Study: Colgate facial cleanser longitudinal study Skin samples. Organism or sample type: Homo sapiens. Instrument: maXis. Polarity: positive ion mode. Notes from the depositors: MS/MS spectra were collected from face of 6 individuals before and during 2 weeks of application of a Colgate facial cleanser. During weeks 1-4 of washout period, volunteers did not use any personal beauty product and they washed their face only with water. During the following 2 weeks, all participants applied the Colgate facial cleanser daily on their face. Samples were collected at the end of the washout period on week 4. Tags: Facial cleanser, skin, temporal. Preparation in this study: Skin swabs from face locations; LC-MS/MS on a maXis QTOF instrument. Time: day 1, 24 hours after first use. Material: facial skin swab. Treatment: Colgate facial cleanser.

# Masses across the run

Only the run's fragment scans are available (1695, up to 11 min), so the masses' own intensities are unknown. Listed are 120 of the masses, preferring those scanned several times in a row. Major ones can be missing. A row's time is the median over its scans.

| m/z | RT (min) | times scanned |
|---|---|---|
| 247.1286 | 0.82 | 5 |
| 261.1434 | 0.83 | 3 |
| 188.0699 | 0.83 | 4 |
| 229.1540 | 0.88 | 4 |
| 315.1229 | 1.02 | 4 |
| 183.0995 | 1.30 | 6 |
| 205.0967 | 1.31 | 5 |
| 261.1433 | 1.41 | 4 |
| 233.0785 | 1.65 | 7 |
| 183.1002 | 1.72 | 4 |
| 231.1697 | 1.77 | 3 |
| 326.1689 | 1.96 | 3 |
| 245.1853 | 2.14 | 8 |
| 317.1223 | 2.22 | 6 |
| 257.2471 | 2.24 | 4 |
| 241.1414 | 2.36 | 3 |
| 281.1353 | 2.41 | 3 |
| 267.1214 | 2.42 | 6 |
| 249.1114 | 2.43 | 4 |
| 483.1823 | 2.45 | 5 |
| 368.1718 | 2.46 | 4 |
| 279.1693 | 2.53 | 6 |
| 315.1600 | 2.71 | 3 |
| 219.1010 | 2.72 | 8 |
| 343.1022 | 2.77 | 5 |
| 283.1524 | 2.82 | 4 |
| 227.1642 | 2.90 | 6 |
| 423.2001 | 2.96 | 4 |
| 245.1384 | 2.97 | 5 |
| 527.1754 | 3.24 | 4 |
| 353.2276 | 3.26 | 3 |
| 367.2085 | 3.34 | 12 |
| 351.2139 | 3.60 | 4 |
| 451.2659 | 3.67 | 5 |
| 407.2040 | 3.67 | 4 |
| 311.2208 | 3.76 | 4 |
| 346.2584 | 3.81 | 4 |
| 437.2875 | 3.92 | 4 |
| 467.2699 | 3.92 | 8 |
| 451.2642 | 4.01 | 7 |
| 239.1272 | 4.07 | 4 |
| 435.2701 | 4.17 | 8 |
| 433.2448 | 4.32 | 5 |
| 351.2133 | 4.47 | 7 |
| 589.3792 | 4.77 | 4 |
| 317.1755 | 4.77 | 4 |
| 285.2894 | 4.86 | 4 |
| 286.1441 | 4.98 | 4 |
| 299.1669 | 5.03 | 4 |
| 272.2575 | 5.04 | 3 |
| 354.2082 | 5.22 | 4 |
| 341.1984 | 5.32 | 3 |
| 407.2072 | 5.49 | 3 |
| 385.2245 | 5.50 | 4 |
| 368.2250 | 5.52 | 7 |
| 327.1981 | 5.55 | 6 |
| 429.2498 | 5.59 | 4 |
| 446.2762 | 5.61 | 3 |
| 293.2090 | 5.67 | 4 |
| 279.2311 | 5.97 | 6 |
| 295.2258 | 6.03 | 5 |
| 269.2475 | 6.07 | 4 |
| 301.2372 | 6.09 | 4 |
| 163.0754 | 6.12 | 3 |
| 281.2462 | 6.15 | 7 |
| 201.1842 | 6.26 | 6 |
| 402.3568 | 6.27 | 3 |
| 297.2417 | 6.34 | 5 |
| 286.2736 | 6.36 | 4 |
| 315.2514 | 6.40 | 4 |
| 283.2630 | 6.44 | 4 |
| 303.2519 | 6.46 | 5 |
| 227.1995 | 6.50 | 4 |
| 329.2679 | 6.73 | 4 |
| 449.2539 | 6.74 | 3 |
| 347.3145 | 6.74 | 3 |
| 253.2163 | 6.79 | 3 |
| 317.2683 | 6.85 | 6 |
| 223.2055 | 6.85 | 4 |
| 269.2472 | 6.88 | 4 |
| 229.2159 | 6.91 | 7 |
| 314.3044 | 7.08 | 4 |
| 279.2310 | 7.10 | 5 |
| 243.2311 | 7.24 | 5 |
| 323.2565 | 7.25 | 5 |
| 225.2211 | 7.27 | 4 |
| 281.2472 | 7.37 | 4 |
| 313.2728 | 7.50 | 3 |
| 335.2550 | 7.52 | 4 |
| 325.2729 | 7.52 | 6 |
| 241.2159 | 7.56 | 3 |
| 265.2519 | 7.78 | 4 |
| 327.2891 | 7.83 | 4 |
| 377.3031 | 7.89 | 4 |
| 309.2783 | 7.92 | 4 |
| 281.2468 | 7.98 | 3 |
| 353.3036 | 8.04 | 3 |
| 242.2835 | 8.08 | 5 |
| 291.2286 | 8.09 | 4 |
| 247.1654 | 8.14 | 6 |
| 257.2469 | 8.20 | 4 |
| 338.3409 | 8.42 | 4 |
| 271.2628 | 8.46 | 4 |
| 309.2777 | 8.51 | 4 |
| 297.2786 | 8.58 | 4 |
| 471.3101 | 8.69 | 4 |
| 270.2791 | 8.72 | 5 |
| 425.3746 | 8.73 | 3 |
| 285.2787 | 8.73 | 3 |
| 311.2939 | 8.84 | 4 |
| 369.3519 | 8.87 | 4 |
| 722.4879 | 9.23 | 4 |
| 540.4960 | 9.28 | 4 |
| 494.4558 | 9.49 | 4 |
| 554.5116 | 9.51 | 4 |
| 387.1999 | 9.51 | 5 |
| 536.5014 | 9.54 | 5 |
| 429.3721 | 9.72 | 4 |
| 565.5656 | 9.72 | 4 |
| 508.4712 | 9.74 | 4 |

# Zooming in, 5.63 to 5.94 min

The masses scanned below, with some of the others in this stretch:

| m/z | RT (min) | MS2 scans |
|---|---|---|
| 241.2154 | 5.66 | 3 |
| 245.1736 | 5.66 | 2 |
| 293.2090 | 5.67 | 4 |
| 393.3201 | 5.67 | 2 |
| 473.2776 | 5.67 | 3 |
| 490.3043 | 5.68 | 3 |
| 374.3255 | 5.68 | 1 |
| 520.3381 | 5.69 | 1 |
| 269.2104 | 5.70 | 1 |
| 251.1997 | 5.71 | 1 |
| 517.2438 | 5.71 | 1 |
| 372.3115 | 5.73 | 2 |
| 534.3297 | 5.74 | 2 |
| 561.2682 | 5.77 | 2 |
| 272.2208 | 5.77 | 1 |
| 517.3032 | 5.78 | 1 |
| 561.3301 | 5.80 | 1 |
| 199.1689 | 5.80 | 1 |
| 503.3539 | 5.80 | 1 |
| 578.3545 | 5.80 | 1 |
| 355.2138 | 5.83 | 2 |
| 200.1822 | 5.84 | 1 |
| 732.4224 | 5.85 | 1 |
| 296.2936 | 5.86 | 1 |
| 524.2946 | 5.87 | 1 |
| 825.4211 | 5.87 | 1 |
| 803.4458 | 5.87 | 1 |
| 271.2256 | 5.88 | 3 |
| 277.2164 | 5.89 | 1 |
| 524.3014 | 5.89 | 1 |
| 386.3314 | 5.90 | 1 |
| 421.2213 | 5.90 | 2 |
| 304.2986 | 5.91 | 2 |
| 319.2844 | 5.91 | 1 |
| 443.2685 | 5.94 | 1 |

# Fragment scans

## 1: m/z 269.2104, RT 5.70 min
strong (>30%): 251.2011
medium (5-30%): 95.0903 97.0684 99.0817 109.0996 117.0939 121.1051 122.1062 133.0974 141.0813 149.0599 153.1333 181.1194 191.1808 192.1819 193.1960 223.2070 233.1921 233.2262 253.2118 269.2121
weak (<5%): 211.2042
Likely formula C16H28O3 ([M+H]+, ion C16H29O3+).
Fragment ions:
  193.1960 C14H25+
  211.2042 C14H27O+
  223.2070 C15H27O+
  251.2011 C16H27O2+
  269.2121 precursor
Candidates for C16H28O3 [M+H]+, with the chance of each:
  Pseudopyronine A, CCCCCCC1=C(O)CC(CCCCC)OC1=O (0.05)
  something else (0.95)

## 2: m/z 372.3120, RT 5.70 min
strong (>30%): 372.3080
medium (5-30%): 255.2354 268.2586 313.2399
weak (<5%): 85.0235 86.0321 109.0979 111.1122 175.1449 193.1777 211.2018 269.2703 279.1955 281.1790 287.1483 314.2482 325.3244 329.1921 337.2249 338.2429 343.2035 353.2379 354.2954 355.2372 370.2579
Tentative composition C21H42NO4+. A better scan would help confirm this.

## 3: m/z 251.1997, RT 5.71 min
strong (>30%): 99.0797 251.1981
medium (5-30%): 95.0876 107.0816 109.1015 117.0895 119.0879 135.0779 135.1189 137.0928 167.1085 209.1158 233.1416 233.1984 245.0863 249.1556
Tentative composition C16H27O2+.

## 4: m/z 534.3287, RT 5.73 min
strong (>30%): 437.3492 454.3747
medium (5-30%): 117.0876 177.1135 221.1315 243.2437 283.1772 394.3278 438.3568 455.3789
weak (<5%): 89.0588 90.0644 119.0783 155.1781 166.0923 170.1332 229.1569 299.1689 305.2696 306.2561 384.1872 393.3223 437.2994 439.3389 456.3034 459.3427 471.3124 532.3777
Likely formula C23H48O10S ([M+NH4]+, ion C23H52NO10S+).

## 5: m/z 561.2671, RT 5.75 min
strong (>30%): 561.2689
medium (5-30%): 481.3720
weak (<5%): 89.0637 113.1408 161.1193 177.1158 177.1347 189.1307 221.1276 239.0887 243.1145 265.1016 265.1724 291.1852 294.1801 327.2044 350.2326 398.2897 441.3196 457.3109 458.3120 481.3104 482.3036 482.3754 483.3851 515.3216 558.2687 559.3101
Elutes with scan 4, and together they fit one molecule, C23H48O10S, as [M+NH4]+ there and [M+2Na-H]+ here. Going by this scan only: Precursor loses SO3 to 481.3104. No formula scored well. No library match.

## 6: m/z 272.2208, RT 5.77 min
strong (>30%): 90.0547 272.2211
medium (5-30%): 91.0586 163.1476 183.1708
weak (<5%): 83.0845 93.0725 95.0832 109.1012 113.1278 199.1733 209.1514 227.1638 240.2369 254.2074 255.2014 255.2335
[M+H]+ of C15H29NO3; a weak lead is N-Dodecanoyl-N-methylglycine, CCCCCCCCCCCC(=O)N(C)CC(=O)O or something close to it. A better scan would help confirm this.
Fragment ions:
  90.0547 C3H8NO2+
  109.1012 C8H13+
  163.1476 C12H19+
  272.2211 precursor
Candidates for C15H29NO3 [M+H]+, with the chance of each:
  N-Dodecanoyl-N-methylglycine, CCCCCCCCCCCC(=O)N(C)CC(=O)O (0.47)
  something else (0.53)

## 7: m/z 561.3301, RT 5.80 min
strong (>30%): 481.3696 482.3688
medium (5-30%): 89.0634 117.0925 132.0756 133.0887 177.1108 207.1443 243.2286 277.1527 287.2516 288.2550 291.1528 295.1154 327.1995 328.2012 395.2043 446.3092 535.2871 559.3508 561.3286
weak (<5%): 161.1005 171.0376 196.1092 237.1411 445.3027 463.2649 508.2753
Tentative composition C25H53O11S+. This ion alone may not settle the call.
Fragment ions:
  161.1005 C8H17OS+
  177.1108 C8H17O4+
  327.1995 C14H31O8+
  481.3696 C25H53O8+
  561.3286 precursor

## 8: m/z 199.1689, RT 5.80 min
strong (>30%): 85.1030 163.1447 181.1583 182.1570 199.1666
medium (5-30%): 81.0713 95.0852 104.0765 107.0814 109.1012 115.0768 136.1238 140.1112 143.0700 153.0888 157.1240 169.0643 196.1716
Likely formula C12H22O2 ([M+H]+, ion C12H23O2+).

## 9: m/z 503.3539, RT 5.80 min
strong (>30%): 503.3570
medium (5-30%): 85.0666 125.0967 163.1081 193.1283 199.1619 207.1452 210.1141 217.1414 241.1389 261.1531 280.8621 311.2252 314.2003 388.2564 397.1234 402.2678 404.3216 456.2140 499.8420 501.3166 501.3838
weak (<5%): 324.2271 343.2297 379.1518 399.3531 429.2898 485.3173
Tentative composition C25H52NaO8+. This ion alone may not settle the call.

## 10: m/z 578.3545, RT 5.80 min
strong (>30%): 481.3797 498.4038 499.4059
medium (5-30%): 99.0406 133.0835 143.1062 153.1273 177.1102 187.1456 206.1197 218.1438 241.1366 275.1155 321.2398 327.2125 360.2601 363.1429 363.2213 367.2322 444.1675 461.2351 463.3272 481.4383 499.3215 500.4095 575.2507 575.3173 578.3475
Tentative composition C25H56NO11S+. A better scan would help confirm this.

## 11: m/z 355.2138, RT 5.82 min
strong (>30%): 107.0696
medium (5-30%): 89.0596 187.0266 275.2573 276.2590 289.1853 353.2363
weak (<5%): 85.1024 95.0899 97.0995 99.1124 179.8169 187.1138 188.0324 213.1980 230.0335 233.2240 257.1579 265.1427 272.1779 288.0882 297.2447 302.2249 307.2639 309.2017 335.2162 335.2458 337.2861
[M+H]+ of C16H34O6S; probably 2-(2-dodecoxyethoxy)ethyl hydrogen sulfate, CCCCCCCCCCCCOCCOCCOS(=O)(=O)O or a near isomer.
Fragment ions:
  89.0596 C4H9O2+
  107.0696 C4H11O3+
  187.0266 C4H11O6S+
  187.1138 C10H19OS+
  257.1579 C14H25O2S+
  275.2573 C16H35O3+

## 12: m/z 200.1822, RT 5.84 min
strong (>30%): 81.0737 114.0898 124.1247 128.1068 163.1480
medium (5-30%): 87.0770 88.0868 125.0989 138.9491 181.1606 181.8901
No formula scored well. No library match.

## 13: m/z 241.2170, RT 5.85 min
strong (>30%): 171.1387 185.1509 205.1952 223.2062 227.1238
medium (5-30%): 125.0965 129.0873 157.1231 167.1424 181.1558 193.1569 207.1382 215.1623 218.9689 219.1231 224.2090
Precursor loses H2O to 223.2062, 2 H2O to 205.1952. Small ions: 171.1387 C10H19O2+, 157.1231 C9H17O2+. No formula scored well. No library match.

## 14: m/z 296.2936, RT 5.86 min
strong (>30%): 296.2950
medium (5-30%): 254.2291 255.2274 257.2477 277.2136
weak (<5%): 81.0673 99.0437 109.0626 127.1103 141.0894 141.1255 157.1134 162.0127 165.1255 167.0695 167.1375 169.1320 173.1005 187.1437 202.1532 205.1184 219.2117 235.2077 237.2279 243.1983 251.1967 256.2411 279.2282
Tentative composition C19H38NO+. A better scan would help confirm this.

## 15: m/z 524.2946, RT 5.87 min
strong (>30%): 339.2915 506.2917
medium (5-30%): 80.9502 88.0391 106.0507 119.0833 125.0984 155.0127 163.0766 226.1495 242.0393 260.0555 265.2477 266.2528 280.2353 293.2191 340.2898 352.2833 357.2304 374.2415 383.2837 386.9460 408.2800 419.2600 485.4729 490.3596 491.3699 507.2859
Likely the lipid LPS 18:1 (C24H46NO9P, [M+H]+).
Fragment ions:
  88.0391 C3H6NO2+
  106.0507 C3H8NO3+
  339.2915 C21H39O3+
  352.2833 C21H38NO3+

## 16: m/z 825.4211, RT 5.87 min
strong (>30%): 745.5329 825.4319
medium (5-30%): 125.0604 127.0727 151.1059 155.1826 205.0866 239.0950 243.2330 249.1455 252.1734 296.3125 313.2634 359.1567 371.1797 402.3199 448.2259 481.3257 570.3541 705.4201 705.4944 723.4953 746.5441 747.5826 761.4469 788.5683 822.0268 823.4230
Small ions: 125.0604 C7H9O2+. No formula scored well. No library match.

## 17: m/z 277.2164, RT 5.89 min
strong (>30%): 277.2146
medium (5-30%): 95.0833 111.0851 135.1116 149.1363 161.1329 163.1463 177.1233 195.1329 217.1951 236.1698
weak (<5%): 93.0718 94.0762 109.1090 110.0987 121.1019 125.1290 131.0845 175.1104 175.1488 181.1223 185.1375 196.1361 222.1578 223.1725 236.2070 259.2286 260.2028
Tentative composition C18H29O2+.

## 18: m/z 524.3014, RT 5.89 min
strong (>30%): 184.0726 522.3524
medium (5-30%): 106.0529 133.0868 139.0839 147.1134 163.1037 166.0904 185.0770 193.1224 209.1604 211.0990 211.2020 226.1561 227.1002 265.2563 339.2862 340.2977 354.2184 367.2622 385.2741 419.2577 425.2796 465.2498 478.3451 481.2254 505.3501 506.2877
Likely formula C24H46NO9P ([M+H]+, ion C24H47NO9P+). A better scan would help confirm this.
Fragment ions:
  133.0868 C6H13O3+
  184.0726 C5H15NO4P+
  193.1224 C12H17O2+
  226.1561 C9H25NO3P+
  339.2862 C21H39O3+
  367.2622 C18H40O5P+
  419.2577 C21H40O6P+
  506.2877 C24H45NO8P+

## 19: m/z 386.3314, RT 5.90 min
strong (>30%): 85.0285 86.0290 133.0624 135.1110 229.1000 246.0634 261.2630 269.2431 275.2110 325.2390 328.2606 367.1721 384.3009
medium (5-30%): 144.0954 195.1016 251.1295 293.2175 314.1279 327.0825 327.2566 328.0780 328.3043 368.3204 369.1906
Precursor loses H2O to 368.3204, C3H9N to 327.2566. Small ions: 85.0285 C4H5O2+. No formula scored well. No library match.

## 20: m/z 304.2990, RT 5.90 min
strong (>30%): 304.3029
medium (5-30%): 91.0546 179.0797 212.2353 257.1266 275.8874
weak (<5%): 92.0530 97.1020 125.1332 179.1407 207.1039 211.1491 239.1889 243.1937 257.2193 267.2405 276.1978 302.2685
Small ions: 125.1332 C9H17+, 97.1020 C7H13+, 91.0546 C7H7+. Often a marker: 91.0546 (benzyl or tropylium); isomers are possible. No formula scored well. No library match.

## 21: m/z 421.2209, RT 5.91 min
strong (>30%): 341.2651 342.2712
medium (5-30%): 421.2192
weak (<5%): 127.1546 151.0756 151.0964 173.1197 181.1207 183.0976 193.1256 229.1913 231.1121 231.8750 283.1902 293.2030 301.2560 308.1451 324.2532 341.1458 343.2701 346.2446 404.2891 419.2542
[M+Na]+ of C18H38O7S; probably 2-[2-(2-dodecoxyethoxy)ethoxy]ethyl hydrogen sulfate, CCCCCCCCCCCCOCCOCCOCCOS(=O)(=O)O or a near isomer.
Fragment ions:
  341.2651 C18H38NaO4+
  421.2192 precursor

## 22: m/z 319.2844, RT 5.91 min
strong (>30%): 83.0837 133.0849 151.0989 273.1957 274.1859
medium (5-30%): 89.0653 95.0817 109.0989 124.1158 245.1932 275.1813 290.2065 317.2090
Likely formula C18H38O4 ([M+H]+, ion C18H39O4+). Much of the strong signal is not assigned to this ion.

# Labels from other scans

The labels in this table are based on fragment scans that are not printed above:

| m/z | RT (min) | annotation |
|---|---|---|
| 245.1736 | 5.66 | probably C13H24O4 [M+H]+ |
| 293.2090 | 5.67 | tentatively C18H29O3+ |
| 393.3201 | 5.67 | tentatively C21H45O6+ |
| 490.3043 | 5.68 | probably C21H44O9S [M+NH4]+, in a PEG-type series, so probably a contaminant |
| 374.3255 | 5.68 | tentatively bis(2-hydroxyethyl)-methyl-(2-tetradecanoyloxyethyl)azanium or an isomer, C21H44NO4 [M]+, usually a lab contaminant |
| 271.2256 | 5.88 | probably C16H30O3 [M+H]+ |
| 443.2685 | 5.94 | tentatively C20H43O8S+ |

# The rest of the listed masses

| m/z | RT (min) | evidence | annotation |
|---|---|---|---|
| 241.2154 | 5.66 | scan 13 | unknown |
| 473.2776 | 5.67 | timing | probably [M+H]+ of the molecule that gives 490.3043 (C21H44O9S), in a PEG-type series, so probably a contaminant |
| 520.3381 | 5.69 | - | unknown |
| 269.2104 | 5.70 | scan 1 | probably C16H28O3 [M+H]+ |
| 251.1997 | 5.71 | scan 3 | tentatively C16H27O2+ |
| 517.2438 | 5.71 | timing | probably [M+2Na-H]+ of the molecule that gives 490.3043 (C21H44O9S), in a PEG-type series, so probably a contaminant |
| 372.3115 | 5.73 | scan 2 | tentatively C21H42NO4+ |
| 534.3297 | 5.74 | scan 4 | probably C23H48O10S [M+NH4]+, in a PEG-type series, so probably a contaminant |
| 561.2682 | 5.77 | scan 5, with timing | probably [M+2Na-H]+ of the molecule that gives 534.3297 (C23H48O10S), in a PEG-type series, so probably a contaminant |
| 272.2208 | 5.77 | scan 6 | tentatively N-Dodecanoyl-N-methylglycine or an isomer, C15H29NO3 [M+H]+, usually a lab contaminant |
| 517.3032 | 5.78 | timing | probably [M+H]+ of the molecule that gives 534.3297 (C23H48O10S), in a PEG-type series, so probably a contaminant |
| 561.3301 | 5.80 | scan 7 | tentatively C25H53O11S+, in a PEG-type series, so probably a contaminant |
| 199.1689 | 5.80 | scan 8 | probably C12H22O2 [M+H]+ |
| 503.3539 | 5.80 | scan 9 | tentatively C25H52NaO8+ |
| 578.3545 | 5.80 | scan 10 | tentatively C25H56NO11S+, in a PEG-type series, so probably a contaminant |
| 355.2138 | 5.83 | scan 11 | likely 2-(2-dodecoxyethoxy)ethyl hydrogen sulfate or an isomer, C16H34O6S [M+H]+, usually a lab contaminant |
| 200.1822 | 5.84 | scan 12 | unknown |
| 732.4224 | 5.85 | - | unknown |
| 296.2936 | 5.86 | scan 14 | tentatively C19H38NO+ |
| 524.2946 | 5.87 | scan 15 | likely LPS 18:1, C24H46NO9P [M+H]+ |
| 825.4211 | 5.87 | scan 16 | unknown |
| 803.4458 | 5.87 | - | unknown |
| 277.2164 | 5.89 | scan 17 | tentatively C18H29O2+ |
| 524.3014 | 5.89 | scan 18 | probably C24H46NO9P [M+H]+ |
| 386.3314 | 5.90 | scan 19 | unknown |
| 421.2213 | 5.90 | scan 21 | likely 2-[2-(2-dodecoxyethoxy)ethoxy]ethyl hydrogen sulfate or an isomer, C18H38O7S [M+Na]+, usually a lab contaminant |
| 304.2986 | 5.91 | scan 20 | unknown |
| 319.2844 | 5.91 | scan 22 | probably C18H38O4 [M+H]+ (the spectrum may be mixed) |

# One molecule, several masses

- At 5.68 min, 3 masses probably come from one molecule, C21H44O9S, in a PEG-type series, so probably a contaminant: 490.3043 [M+NH4]+, 473.2776 [M+H]+ and 517.2438 [M+2Na-H]+.
- At 5.74 min, 3 masses probably come from one molecule, C23H48O10S, in a PEG-type series, so probably a contaminant: 534.3297 [M+NH4]+, 517.3032 [M+H]+ and 561.2682 [M+2Na-H]+.